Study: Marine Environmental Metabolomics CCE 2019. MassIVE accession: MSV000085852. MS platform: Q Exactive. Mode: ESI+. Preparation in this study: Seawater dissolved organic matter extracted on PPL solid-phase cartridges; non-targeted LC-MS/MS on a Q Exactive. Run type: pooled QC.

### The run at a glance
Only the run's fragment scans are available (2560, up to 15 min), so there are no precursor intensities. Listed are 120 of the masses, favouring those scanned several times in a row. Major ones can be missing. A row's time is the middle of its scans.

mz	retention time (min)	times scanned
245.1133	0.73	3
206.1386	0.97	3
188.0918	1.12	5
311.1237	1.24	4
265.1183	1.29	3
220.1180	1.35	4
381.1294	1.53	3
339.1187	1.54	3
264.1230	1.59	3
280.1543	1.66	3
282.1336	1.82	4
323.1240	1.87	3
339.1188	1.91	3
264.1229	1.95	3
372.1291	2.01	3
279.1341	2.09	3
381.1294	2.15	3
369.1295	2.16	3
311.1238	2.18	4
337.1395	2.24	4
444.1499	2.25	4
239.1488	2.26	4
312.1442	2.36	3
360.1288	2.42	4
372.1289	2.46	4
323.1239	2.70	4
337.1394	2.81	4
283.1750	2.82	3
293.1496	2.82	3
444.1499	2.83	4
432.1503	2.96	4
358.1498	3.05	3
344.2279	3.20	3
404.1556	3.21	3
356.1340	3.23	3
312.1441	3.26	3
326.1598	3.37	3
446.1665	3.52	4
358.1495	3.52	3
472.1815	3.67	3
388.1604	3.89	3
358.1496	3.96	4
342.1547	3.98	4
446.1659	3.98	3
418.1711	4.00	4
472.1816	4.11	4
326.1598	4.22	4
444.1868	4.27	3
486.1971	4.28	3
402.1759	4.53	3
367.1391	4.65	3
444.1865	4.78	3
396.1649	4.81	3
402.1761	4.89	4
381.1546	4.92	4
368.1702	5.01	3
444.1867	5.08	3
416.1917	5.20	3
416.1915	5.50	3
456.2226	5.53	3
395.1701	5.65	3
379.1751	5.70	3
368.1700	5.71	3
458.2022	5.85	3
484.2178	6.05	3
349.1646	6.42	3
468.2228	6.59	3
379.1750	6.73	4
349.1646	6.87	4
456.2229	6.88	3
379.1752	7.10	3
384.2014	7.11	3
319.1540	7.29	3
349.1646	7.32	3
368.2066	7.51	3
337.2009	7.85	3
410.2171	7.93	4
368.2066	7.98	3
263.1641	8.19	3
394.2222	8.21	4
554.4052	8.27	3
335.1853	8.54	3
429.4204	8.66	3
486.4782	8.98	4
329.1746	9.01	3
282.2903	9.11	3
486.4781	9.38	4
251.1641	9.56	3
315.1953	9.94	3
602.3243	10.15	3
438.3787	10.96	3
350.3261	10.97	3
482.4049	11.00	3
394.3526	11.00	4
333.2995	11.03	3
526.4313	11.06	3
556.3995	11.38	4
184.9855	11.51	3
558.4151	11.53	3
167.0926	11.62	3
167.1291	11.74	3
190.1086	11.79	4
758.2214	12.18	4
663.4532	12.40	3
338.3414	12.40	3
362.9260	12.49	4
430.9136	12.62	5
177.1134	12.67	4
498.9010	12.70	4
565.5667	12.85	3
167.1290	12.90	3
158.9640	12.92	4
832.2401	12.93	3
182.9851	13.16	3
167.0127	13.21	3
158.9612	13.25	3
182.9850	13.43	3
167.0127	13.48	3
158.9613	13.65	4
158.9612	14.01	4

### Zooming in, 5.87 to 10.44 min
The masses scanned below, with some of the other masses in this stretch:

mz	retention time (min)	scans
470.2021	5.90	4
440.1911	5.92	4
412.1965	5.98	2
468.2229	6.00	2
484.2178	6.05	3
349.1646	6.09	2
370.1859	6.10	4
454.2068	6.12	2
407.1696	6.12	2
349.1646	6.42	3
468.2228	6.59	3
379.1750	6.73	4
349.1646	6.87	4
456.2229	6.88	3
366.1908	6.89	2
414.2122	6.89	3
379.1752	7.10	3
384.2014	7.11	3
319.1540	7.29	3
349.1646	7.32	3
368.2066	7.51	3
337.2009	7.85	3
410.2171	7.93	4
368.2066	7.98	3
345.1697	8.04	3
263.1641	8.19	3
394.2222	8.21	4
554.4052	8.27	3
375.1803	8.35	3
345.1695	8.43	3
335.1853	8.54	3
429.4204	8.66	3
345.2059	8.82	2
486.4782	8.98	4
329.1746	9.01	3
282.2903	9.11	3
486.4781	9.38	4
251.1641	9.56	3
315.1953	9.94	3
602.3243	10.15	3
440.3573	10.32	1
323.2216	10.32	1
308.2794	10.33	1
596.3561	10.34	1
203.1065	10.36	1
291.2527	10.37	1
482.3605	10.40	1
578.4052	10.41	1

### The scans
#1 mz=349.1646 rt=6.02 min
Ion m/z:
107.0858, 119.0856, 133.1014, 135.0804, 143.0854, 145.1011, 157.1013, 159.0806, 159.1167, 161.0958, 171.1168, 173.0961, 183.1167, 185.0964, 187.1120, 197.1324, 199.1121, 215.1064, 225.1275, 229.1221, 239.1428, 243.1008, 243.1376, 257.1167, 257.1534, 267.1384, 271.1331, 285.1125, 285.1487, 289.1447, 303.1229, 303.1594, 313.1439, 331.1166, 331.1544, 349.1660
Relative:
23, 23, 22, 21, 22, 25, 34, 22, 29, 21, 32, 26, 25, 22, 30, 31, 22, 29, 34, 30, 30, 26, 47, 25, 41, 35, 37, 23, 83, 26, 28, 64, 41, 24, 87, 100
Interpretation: Ion C19H25O6+, likely [M+H]+ of C19H24O6; structure open.
Fragment ions:
- 107.0858 C8H11+
- 119.0856 C9H11+
- 135.0804 C9H11O+
- 143.0854 C11H11+
- 157.1013 C12H13+
- 159.0806 C11H11O+
- 159.1167 C12H15+
- 161.0958 C11H13O+
- 171.1168 C13H15+
- 173.0961 C12H13O+
- 183.1167 C14H15+
- 185.0964 C13H13O+
- 187.1120 C13H15O+
- 197.1324 C15H17+
- 199.1121 C14H15O+
- 215.1064 C14H15O2+
- 225.1275 C16H17O+
- 229.1221 C15H17O2+
- 267.1384 C18H19O2+
- 271.1331 C17H19O3+ (C2H6O3 lost)
- 285.1125 C17H17O4+
- 285.1487 C18H21O3+ (CH2O2 + H2O lost)
- 289.1447 C17H21O4+ (C2H4O2 lost)
- 303.1229 C17H19O5+ (C2H6O lost)
- 303.1594 C18H23O4+ (CH2O2 lost)
- 313.1439 C19H21O4+ (2 H2O lost)
- 331.1544 C19H23O5+ (H2O lost)
- 349.1660 C19H25O6+ precursor

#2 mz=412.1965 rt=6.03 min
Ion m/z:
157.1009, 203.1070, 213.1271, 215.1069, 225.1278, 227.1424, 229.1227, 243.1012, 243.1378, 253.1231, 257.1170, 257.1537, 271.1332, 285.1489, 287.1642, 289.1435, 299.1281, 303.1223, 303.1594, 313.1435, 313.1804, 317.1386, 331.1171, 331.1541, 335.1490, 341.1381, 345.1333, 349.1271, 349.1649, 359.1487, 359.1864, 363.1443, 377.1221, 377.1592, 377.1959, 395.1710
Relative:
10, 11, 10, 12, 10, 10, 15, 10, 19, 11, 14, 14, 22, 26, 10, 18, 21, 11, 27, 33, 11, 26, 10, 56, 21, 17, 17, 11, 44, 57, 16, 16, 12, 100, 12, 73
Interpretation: Ion C20H30NO8+, likely [M+NH4]+ of C20H26O8; structure open.
Fragment ions:
- 157.1009 C12H13+
- 203.1070 C13H15O2+
- 215.1069 C14H15O2+
- 225.1278 C16H17O+
- 229.1227 C15H17O2+
- 243.1378 C16H19O2+
- 253.1231 C17H17O2+
- 257.1537 C17H21O2+
- 271.1332 C17H19O3+
- 285.1489 C18H21O3+
- 287.1642 C18H23O3+
- 289.1435 C17H21O4+
- 299.1281 C18H19O4+
- 303.1594 C18H23O4+
- 313.1435 C19H21O4+
- 317.1386 C18H21O5+
- 331.1541 C19H23O5+
- 335.1490 C18H23O6+ (C2H7NO2 lost)
- 345.1333 C19H21O6+
- 349.1649 C19H25O6+ (CH5NO2 lost)
- 363.1443 C19H23O7+
- 395.1710 C20H27O8+ (NH3 lost)

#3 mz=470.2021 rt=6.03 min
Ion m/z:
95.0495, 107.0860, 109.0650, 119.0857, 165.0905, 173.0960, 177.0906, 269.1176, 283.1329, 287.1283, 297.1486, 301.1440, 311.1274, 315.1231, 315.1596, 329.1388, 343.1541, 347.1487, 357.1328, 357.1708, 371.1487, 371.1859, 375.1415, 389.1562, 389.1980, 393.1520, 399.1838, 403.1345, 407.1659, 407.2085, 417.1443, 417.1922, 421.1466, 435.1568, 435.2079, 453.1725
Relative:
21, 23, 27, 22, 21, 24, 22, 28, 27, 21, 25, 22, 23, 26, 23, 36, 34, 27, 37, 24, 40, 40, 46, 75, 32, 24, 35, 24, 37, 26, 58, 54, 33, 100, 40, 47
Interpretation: Ion C22H32NO10+, likely [M+NH4]+ of C22H28O10; structure open.

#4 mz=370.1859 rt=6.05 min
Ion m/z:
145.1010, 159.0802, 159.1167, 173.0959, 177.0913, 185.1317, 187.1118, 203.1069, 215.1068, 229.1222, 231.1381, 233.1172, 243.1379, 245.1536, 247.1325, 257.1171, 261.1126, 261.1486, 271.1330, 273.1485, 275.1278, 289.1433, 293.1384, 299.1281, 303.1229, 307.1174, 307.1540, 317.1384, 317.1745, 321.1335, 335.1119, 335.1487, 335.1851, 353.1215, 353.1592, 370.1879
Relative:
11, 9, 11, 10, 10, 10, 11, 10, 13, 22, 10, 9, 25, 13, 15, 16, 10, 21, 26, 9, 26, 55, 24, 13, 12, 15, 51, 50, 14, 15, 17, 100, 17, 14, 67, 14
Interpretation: Ion C18H28NO7+, likely [M+NH4]+ of C18H24O7; structure open.
Fragment ions:
- 159.0802 C11H11O+
- 159.1167 C12H15+
- 173.0959 C12H13O+
- 177.0913 C11H13O2+
- 187.1118 C13H15O+
- 203.1069 C13H15O2+
- 229.1222 C15H17O2+
- 231.1381 C15H19O2+
- 233.1172 C14H17O3+
- 243.1379 C16H19O2+
- 245.1536 C16H21O2+
- 257.1171 C16H17O3+
- 261.1126 C15H17O4+
- 261.1486 C16H21O3+
- 271.1330 C17H19O3+
- 273.1485 C17H21O3+
- 275.1278 C16H19O4+
- 293.1384 C16H21O5+ (C2H7NO2 lost)
- 299.1281 C18H19O4+
- 303.1229 C17H19O5+
- 307.1540 C17H23O5+ (CH5NO2 lost)
- 317.1384 C18H21O5+ (2 H2O + NH3 lost)
- 321.1335 C17H21O6+
- 370.1879 C18H28NO7+ precursor

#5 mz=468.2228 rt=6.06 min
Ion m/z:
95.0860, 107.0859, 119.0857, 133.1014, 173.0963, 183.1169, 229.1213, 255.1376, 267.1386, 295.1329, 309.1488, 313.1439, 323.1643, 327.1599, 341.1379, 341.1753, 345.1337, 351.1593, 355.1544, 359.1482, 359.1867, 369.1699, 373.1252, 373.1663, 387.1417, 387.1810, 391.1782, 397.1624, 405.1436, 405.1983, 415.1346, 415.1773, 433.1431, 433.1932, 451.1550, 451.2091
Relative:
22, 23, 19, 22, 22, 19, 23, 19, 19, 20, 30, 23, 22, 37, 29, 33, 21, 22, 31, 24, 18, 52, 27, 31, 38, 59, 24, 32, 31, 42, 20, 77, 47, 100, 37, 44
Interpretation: Ion C23H34NO9+, likely [M+NH4]+ of C23H30O9; structure open.

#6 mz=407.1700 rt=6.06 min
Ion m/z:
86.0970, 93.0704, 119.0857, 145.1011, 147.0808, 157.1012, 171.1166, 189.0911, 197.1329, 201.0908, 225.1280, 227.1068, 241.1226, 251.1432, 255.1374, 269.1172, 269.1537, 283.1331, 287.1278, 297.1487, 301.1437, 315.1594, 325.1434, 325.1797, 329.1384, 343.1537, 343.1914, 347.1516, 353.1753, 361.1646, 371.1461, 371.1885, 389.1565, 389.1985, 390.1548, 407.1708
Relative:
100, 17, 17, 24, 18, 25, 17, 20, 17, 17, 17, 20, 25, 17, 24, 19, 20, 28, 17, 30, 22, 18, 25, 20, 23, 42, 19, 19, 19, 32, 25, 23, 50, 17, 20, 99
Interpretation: Precursor loses C6H12O6 to 227.1068. Small ions: 157.1012 C12H13+, 119.0857 C9H11+, 93.0704 C7H9+, 86.0970 C5H12N+. Possible markers: 86.0970 (leucine or isoleucine immonium). No confident formula. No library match.

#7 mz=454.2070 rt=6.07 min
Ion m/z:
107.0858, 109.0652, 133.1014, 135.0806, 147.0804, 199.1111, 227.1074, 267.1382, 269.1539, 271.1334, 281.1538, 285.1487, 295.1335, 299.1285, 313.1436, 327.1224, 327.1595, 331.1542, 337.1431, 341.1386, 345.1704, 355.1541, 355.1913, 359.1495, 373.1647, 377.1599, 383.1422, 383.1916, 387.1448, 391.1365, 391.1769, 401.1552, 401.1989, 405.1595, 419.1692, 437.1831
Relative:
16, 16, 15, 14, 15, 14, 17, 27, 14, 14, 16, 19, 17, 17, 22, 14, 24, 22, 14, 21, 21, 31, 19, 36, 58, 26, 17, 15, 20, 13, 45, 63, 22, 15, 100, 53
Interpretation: Ion C22H32NO9+, likely [M+NH4]+ of C22H28O9; structure open. Class: Prenol lipids.
Fragment ions:
- 107.0858 C8H11+
- 109.0652 C7H9O+
- 135.0806 C9H11O+
- 147.0804 C10H11O+
- 227.1074 C15H15O2+
- 269.1539 C18H21O2+
- 271.1334 C17H19O3+
- 281.1538 C19H21O2+
- 285.1487 C18H21O3+
- 295.1335 C19H19O3+
- 313.1436 C19H21O4+
- 327.1595 C20H23O4+
- 331.1542 C19H23O5+
- 341.1386 C20H21O5+
- 345.1704 C20H25O5+
- 355.1541 C21H23O5+
- 359.1495 C20H23O6+
- 373.1647 C21H25O6+
- 377.1599 C20H25O7+ (C2H7NO2 lost)
- 387.1448 C21H23O7+
- 391.1769 C21H27O7+ (CH5NO2 lost)
- 437.1831 C22H29O9+ (NH3 lost)

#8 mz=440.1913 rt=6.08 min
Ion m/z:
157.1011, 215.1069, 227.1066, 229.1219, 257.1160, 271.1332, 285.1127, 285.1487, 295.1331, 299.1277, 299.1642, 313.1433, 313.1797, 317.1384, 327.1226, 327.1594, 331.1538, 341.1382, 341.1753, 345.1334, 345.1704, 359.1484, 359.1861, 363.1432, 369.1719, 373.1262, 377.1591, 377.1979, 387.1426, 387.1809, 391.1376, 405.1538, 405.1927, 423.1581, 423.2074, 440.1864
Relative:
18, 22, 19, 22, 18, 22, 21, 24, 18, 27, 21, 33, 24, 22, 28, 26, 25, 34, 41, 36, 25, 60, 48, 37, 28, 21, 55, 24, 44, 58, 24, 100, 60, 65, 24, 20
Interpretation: Ion C21H30NO9+, likely [M+NH4]+ of C21H26O9; structure open.

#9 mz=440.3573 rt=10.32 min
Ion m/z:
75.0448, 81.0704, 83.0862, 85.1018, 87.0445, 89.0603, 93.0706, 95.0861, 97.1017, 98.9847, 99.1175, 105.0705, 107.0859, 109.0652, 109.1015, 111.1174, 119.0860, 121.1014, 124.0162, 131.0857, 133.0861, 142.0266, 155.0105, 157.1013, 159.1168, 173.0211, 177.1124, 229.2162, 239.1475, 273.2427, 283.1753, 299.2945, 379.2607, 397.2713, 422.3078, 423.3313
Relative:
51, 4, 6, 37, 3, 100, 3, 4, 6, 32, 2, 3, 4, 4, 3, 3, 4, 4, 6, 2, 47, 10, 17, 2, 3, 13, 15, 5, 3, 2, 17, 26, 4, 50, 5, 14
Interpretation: Ion formula probably C22H50NO7+.
Fragment ions:
- 75.0448 C3H7O2+
- 81.0704 C6H9+
- 83.0862 C6H11+
- 85.1018 C6H13+
- 89.0603 C4H9O2+
- 97.1017 C7H13+
- 121.1014 C9H13+
- 177.1124 C8H17O4+
- 229.2162 C14H29O2+
- 283.1753 C12H27O7+
- 299.2945 C19H39O2+
Chance of each structure for C22H46O7 [M+NH4]+:
- CCCCCCCCCCOCCOCCOCCOCCOCCOCCO (0.43)
- none of these (0.57)

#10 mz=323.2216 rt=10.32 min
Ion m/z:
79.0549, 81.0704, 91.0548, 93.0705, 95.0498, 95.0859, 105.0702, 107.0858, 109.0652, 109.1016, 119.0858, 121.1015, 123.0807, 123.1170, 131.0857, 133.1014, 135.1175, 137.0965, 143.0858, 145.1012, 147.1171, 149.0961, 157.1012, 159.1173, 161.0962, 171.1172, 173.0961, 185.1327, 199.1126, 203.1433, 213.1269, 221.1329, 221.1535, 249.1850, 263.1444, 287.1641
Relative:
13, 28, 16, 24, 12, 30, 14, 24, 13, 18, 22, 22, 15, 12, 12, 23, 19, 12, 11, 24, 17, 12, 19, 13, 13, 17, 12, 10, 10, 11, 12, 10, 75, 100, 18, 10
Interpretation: Ion C19H31O4+, likely [M+H]+ of C19H30O4; structure open.
Fragment ions:
- 79.0549 C6H7+
- 81.0704 C6H9+
- 91.0548 C7H7+
- 93.0705 C7H9+
- 95.0498 C6H7O+
- 95.0859 C7H11+
- 105.0702 C8H9+
- 107.0858 C8H11+
- 109.0652 C7H9O+
- 109.1016 C8H13+
- 119.0858 C9H11+
- 121.1015 C9H13+
- 123.0807 C8H11O+
- 123.1170 C9H15+
- 131.0857 C10H11+
- 135.1175 C10H15+
- 137.0965 C9H13O+
- 143.0858 C11H11+
- 147.1171 C11H15+
- 149.0961 C10H13O+
- 157.1012 C12H13+
- 159.1173 C12H15+
- 161.0962 C11H13O+
- 171.1172 C13H15+
- 173.0961 C12H13O+
- 203.1433 C14H19O+
- 221.1329 C17H17+
- 221.1535 C14H21O2+
- 249.1850 C16H25O2+ (C3H6O2 lost)

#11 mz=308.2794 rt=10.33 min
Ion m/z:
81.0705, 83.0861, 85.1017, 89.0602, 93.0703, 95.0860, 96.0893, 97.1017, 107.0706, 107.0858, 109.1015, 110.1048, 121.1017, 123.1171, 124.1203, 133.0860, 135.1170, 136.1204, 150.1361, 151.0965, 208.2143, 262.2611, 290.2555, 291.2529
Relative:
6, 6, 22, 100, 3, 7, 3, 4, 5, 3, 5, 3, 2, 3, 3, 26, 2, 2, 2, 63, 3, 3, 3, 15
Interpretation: [M+NH4]+ of C16H34O4; a weak lead is 2-[2-(2-decoxyethoxy)ethoxy]ethanol, CCCCCCCCCCOCCOCCOCCO or something close to it. Class: Organooxygen compounds.
Fragment ions:
- 81.0705 C6H9+
- 83.0861 C6H11+
- 85.1017 C6H13+
- 95.0860 C7H11+
- 107.0706 C4H11O3+
- 109.1015 C8H13+
- 151.0965 C6H15O4+

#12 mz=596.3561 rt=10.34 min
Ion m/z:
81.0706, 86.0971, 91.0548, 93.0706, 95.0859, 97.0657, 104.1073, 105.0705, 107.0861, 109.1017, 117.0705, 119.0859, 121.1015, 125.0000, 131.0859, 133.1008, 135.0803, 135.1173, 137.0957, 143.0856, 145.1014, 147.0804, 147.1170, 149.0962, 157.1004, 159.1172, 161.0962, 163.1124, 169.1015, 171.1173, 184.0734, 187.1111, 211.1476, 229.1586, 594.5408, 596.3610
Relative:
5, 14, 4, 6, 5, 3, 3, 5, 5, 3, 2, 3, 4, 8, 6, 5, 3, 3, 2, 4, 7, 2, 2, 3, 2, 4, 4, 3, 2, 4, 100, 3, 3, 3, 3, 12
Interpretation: A weak lead: PC 20:1;O2, C28H54NO10P, [M+H]+.
Fragment ions:
- 81.0706 C6H9+
- 86.0971 C5H12N+
- 93.0706 C7H9+
- 95.0859 C7H11+
- 105.0705 C8H9+
- 107.0861 C8H11+
- 125.0000 C2H6O4P+
- 131.0859 C10H11+
- 171.1173 C13H15+
- 184.0734 C5H15NO4P+
- 596.3610 C28H55NO10P+ precursor

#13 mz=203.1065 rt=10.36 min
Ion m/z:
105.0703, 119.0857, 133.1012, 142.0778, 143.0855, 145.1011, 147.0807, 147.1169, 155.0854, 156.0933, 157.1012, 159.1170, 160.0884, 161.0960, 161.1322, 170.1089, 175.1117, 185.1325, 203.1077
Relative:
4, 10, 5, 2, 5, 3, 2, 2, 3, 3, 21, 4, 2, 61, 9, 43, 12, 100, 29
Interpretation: Ion formula C13H15O2+; adduct and structure open.

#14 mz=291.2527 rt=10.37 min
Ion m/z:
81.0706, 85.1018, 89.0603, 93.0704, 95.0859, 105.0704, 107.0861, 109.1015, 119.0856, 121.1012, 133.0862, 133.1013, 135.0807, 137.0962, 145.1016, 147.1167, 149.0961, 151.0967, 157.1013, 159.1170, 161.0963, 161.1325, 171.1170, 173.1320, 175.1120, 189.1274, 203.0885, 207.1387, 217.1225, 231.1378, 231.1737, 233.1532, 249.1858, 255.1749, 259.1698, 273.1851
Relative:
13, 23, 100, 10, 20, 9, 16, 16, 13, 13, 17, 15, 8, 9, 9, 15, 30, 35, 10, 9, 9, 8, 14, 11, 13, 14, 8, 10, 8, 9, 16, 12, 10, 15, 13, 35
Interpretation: Comes out with scan 11, and together they fit one molecule, C16H34O4, as [M+NH4]+ there and [M+H]+ here. [M+H]+ of C16H34O4; a weak lead is 2-[2-(2-decoxyethoxy)ethoxy]ethanol, CCCCCCCCCCOCCOCCOCCO or something close to it.
Fragment ions:
- 81.0706 C6H9+
- 85.1018 C6H13+
- 93.0704 C7H9+
- 95.0859 C7H11+
- 105.0704 C8H9+
- 107.0861 C8H11+
- 109.1015 C8H13+
- 119.0856 C9H11+
- 121.1012 C9H13+
- 137.0962 C9H13O+
- 147.1167 C11H15+
- 151.0967 C6H15O4+
Chance of each structure for C16H34O4 [M+H]+:
- 2-[2-(2-decoxyethoxy)ethoxy]ethanol, CCCCCCCCCCOCCOCCOCCO (0.41)
- none of these (0.59)

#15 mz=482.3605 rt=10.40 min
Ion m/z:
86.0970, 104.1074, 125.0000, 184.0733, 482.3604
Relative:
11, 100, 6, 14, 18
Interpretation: Probably LPC O-16:0, C24H52NO6P, as [M+H]+.
Fragment ions:
- 86.0970 C5H12N+
- 104.1074 C5H14NO+
- 125.0000 C2H6O4P+
- 184.0733 C5H15NO4P+
- 482.3604 C24H53NO6P+ precursor

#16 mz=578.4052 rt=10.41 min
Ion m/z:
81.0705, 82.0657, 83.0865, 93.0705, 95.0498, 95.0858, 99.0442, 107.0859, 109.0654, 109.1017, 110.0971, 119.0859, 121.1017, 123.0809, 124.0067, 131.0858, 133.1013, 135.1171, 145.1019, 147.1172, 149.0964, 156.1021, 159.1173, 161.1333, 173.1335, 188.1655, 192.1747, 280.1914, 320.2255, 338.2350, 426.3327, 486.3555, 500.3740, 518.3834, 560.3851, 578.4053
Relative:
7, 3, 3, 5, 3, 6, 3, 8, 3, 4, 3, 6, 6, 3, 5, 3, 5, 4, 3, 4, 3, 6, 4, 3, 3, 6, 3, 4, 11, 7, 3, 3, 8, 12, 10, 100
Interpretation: Ion formula probably C33H56NO7+.
Fragment ions:
- 81.0705 C6H9+
- 82.0657 C5H8N+
- 83.0865 C6H11+
- 93.0705 C7H9+
- 95.0498 C6H7O+
- 95.0858 C7H11+
- 99.0442 C5H7O2+
- 107.0859 C8H11+
- 109.0654 C7H9O+
- 109.1017 C8H13+
- 110.0971 C7H12N+
- 119.0859 C9H11+
- 121.1017 C9H13+
- 123.0809 C8H11O+
- 131.0858 C10H11+
- 135.1171 C10H15+
- 147.1172 C11H15+
- 149.0964 C10H13O+
- 156.1021 C8H14NO2+
- 159.1173 C12H15+
- 161.1333 C12H17+
- 173.1335 C13H17+
- 188.1655 C10H22NO2+
- 192.1747 C13H22N+
- 280.1914 C16H26NO3+
- 500.3740 C31H50NO4+ (C2H6O3 lost)
- 578.4053 C33H56NO7+ precursor

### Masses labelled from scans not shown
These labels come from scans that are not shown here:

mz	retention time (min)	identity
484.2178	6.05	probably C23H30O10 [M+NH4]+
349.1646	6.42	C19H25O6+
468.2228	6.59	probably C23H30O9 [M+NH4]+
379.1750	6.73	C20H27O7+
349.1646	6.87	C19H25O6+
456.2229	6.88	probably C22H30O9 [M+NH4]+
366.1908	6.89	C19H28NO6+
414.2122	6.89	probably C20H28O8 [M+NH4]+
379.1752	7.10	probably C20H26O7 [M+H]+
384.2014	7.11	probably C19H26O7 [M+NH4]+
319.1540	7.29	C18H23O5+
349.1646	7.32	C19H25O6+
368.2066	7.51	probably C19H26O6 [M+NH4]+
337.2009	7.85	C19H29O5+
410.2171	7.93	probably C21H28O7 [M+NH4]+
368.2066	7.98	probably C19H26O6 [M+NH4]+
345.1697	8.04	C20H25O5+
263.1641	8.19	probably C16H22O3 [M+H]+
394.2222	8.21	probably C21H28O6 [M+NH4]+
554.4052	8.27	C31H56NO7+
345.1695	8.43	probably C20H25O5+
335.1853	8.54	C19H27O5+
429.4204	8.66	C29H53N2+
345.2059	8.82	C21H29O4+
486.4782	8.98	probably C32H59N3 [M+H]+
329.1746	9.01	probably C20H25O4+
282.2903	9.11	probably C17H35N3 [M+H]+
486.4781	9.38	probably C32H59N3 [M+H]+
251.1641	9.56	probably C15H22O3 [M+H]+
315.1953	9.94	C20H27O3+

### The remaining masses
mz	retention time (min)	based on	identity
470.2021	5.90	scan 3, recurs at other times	probably C22H28O10 [M+NH4]+ (perhaps background, or a peak's tail)
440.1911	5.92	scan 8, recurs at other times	probably C21H26O9 [M+NH4]+ (perhaps background, or a peak's tail)
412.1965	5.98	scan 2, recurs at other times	probably C20H26O8 [M+NH4]+ (perhaps background, or a peak's tail)
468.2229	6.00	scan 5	probably C23H30O9 [M+NH4]+
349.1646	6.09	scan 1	probably C19H24O6 [M+H]+
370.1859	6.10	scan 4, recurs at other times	probably C18H24O7 [M+NH4]+ (perhaps background, or a peak's tail)
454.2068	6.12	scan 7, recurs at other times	probably C22H28O9 [M+NH4]+ (perhaps background, or a peak's tail)
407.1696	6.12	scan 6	not assigned
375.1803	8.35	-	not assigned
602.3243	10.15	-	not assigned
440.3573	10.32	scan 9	tentatively C22H50NO7+
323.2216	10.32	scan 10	probably C19H30O4 [M+H]+
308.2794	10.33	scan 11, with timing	probably [M+NH4]+ of the molecule that gives 291.2527 (tentatively 2-[2-(2-decoxyethoxy)ethoxy]ethanol or an isomer), usually a lab contaminant
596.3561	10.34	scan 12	tentatively PC 20:1;O2, C28H54NO10P [M+H]+
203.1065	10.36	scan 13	probably C13H15O2+
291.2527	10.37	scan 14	tentatively 2-[2-(2-decoxyethoxy)ethoxy]ethanol or an isomer, C16H34O4 [M+H]+, usually a lab contaminant
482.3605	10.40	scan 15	likely LPC O-16:0, C24H52NO6P [M+H]+
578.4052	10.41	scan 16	tentatively C33H56NO7+

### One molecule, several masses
- At 10.37 min, 2 masses probably come from one molecule, tentatively 2-[2-(2-decoxyethoxy)ethoxy]ethanol or an isomer (C16H34O4), usually a lab contaminant: 291.2527 [M+H]+ and 308.2794 [M+NH4]+.